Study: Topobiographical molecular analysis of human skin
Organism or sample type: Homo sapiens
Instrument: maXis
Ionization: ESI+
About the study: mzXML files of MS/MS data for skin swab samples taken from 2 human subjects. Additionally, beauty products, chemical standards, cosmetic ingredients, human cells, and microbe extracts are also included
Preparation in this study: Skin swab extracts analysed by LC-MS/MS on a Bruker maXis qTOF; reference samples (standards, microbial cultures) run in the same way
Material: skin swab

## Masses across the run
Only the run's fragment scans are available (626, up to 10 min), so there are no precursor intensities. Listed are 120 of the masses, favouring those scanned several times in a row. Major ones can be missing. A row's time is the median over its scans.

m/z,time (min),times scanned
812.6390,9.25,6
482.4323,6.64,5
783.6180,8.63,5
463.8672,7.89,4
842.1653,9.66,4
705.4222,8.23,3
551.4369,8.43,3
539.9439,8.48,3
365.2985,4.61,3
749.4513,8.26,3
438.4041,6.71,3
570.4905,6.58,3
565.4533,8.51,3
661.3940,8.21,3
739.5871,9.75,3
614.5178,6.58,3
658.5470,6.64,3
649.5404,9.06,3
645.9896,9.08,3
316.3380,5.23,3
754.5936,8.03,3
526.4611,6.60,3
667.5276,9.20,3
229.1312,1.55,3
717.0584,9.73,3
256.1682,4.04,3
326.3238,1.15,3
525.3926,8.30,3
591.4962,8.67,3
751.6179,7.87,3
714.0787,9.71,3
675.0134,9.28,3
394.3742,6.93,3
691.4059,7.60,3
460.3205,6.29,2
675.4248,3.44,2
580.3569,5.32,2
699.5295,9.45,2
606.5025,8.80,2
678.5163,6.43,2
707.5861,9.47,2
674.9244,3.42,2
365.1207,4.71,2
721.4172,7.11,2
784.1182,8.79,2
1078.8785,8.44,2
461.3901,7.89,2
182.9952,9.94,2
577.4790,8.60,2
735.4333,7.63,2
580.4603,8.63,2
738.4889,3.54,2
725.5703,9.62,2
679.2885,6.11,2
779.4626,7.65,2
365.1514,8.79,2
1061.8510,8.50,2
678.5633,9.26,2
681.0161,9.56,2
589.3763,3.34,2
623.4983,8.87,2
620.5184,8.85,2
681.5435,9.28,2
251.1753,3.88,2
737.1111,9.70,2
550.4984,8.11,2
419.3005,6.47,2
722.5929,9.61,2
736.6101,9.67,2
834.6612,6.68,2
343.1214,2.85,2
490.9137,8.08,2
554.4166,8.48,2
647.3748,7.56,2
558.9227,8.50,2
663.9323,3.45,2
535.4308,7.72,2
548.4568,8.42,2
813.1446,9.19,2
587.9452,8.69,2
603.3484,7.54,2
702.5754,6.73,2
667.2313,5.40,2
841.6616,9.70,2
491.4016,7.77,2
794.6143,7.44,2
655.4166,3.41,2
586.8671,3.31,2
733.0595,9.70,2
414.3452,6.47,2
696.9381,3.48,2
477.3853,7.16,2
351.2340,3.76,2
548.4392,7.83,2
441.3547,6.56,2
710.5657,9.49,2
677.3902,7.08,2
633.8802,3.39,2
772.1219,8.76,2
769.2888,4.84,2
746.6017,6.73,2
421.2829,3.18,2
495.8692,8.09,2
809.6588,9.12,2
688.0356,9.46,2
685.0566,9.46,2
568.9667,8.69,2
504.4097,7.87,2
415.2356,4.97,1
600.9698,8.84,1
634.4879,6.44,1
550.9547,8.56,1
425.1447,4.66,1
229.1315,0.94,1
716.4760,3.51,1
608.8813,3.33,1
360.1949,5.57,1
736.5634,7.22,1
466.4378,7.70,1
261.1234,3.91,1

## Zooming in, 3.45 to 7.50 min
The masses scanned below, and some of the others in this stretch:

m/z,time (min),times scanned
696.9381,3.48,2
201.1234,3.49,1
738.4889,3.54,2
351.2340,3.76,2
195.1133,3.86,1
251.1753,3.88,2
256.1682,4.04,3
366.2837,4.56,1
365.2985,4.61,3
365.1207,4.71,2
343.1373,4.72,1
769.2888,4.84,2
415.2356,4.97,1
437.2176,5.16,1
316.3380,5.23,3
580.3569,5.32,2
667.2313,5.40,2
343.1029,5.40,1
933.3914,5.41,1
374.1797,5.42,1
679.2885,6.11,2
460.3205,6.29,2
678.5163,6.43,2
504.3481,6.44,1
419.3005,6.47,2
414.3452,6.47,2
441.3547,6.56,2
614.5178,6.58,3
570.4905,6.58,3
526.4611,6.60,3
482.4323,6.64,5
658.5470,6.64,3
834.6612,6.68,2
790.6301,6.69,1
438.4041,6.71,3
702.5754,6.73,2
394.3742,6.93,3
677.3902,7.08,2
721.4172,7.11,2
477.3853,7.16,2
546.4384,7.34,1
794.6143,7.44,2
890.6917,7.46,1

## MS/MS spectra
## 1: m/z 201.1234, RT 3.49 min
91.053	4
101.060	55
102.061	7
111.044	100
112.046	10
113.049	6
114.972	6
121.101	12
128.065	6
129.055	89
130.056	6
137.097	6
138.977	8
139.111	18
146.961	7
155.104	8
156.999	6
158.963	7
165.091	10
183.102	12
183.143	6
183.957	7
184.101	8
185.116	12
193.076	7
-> Tentative composition C9H17N2O3+. (p = 0.53).
Peak formulas, by exact mass: 129.055 = C6H9O3+ (C3H8N2 lost); 111.044 = C6H7O2+ (C3H10N2O lost); 101.060 = C5H9O2+; 91.053 = C7H7+

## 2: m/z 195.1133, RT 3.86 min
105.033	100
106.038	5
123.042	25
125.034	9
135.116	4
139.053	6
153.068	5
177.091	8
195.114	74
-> Tentative composition C10H15N2O2+. A better scan would help confirm this. (p = 0.65).
Peak formulas, by exact mass: 125.034 = C5H5N2O2+ (C5H10 lost); 123.042 = C7H7O2+ (C3H8N2 lost); 105.033 = C7H5O+ (C3H10N2O lost)

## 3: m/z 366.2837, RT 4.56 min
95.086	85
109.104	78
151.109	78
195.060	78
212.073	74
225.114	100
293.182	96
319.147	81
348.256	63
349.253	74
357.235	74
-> The ion is C18H40NO6+. A better scan would help confirm this.

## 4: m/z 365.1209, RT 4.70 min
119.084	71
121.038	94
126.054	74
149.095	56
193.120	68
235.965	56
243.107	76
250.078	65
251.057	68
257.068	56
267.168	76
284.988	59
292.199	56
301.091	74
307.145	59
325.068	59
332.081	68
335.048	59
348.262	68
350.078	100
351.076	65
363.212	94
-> Tentative composition C16H22NaO8+. Another ion of the same compound would help confirm this.

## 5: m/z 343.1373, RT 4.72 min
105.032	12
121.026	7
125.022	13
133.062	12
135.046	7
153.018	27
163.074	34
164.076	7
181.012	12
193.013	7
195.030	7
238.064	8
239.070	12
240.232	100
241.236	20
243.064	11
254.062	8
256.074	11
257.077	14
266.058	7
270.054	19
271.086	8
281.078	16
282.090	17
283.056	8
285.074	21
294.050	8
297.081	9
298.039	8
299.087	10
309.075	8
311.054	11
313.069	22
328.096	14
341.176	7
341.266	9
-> Likely metal adduct ion. (p = 0.54)

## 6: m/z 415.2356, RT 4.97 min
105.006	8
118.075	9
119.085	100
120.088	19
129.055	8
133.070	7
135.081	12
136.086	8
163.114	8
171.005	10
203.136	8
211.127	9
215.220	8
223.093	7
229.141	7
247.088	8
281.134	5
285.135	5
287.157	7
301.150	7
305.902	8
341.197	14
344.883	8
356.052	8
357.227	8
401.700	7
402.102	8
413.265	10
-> Tentative composition C27H31N2O2+. A better scan would help confirm this. (p = 0.72).
Peak formulas, by exact mass: 357.227 = C25H29N2+ (C2H2O2 lost); 341.197 = C24H25N2+ (C3H6O2 lost); 285.135 = C20H17N2+; 281.134 = C22H17+; 247.088 = C16H11N2O+; 135.081 = C9H11O+; 119.085 = C9H11+

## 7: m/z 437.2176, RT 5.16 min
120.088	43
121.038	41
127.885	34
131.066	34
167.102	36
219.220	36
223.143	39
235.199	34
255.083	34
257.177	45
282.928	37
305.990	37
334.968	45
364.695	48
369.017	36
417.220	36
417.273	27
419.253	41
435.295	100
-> Tentative composition C27H30N2NaO2+. Another ion of the same compound would help confirm this.

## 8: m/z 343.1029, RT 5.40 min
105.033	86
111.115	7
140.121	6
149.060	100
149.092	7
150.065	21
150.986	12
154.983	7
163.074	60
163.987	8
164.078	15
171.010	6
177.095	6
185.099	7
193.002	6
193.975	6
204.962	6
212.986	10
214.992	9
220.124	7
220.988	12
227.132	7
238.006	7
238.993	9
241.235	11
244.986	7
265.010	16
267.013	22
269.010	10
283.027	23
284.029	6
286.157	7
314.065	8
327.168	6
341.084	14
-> Probably not a sample metabolite as such: calcium adduct ion, CaC18H23O2S+. (p = 0.55)

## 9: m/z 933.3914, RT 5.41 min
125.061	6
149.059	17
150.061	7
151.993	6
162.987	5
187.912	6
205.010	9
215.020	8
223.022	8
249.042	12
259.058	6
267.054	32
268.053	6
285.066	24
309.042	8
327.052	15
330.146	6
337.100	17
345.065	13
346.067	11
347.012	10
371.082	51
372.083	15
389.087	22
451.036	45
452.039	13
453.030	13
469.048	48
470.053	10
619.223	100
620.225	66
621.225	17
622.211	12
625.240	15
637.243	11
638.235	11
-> Tentative composition C41H66NaO22+. Another ion of the same compound would help confirm this. (p = 0.52).
Peak formulas, by exact mass: 162.987 = C4H3O7+; 149.059 = C9H9O2+; 125.061 = C7H9O2+

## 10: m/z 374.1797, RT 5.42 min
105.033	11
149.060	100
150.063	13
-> C17H28NO8+; most likely C17H24O8 as [M+NH4]+. No structure assigned. (p = 0.82). Class: Benzene and substituted derivatives.
Peak formulas, by exact mass: 149.060 = C9H9O2+; 105.033 = C7H5O+
Possible structures for C17H24O8 [M+NH4]+ (probability): 46% O=C(O)COCCOCCOCCOCCOC(=O)c1ccccc1; 54% other

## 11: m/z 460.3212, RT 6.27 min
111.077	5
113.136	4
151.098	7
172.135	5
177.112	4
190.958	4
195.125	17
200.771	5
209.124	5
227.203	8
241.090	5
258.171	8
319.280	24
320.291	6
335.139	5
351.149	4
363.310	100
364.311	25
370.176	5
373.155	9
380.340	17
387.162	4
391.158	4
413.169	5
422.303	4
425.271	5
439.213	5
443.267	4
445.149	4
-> Tentative composition C22H47NNaO7+. Another ion of the same compound would help confirm this. (p = 0.76).
Peak formulas, by exact mass: 363.310 = C20H43O5+ (C2H4NNaO2 lost); 319.280 = C18H39O4+; 177.112 = C8H17O4+; 111.077 = C5H12NaO+

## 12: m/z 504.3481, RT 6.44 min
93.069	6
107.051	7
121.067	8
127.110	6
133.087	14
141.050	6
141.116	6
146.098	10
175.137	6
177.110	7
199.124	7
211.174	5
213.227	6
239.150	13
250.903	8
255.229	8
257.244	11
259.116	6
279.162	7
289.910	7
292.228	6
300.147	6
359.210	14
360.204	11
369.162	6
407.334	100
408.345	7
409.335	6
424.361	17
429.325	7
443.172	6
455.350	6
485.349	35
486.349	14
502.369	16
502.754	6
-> Tentative composition C24H51NNaO8+. Another ion of the same compound would help confirm this. (p = 0.67).
Peak formulas, by exact mass: 408.345 = C23H47NNaO3+ (CH4O5 lost); 407.334 = C22H47O6+ (C2H4NNaO2 lost); 257.244 = C16H33O2+; 255.229 = C16H31O2+; 177.110 = C8H17O4+; 146.098 = C10H12N+; 141.050 = C5H10NaO3+; 133.087 = C6H13O3+; 127.110 = C8H15O+; 93.069 = C7H9+

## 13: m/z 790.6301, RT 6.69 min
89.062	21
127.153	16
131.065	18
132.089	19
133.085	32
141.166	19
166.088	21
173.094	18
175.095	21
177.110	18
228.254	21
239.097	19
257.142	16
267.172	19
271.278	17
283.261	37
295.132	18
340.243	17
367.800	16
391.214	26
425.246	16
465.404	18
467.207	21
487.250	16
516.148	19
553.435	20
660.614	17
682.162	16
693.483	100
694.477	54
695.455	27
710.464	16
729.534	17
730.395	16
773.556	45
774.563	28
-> Tentative composition C44H89NO8P+.

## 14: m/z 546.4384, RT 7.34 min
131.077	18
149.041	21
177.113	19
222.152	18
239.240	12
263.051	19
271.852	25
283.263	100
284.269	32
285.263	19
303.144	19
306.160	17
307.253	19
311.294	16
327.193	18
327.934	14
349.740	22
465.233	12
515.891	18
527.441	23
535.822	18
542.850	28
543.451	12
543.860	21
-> Tentative composition C30H60NO7+. A better scan would help confirm this.

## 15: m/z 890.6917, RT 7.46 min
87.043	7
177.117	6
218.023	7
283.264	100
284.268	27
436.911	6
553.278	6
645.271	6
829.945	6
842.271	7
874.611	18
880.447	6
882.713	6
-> Tentative composition C49H97NO10P+.
Peak formulas, by exact mass: 283.264 = C18H35O2+; 87.043 = C4H7O2+

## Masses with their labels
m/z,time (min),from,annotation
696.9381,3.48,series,"probably a PEG-type polymer or detergent, in a series with steps of C2H4O"
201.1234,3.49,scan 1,tentatively C9H17N2O3+
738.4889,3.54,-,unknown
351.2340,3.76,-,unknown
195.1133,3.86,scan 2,tentatively C10H15N2O2+
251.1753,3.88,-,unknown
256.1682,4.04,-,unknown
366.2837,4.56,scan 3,probably C18H40NO6+
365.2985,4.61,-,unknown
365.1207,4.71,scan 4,tentatively C16H22NaO8+
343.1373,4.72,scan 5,probably a metal adduct ion
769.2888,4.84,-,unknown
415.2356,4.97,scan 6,tentatively C27H31N2O2+
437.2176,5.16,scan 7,tentatively C27H30N2NaO2+
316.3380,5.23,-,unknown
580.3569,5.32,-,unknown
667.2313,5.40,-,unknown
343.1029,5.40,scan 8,probably a calcium adduct ion
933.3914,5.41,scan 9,tentatively C41H66NaO22+
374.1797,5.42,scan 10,probably C17H24O8 [M+NH4]+
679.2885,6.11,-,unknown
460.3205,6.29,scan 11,tentatively C22H47NNaO7+
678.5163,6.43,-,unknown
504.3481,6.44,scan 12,tentatively C24H51NNaO8+
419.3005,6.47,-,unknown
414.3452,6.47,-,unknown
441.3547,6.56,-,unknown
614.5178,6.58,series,"probably a PEG-type polymer or detergent, in a series with steps of C2H4O"
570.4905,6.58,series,"probably a PEG-type polymer or detergent, in a series with steps of C2H4O"
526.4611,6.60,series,"probably a PEG-type polymer or detergent, in a series with steps of C2H4O"
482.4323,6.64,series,"probably a PEG-type polymer or detergent, in a series with steps of C2H4O"
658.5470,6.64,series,"probably a PEG-type polymer or detergent, in a series with steps of C2H4O"
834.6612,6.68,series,"probably a PEG-type polymer or detergent, in a series with steps of C2H4O"
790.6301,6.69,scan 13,"tentatively C44H89NO8P+, in a PEG-type series, so probably a contaminant"
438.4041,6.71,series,"probably a PEG-type polymer or detergent, in a series with steps of C2H4O"
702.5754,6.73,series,"probably a PEG-type polymer or detergent, in a series with steps of C2H4O"
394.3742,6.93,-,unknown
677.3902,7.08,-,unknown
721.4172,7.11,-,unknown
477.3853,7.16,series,"probably a PEG-type polymer or detergent, in a series with steps of C2H4O"
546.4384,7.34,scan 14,tentatively C30H60NO7+
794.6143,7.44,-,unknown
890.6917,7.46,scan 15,tentatively C49H97NO10P+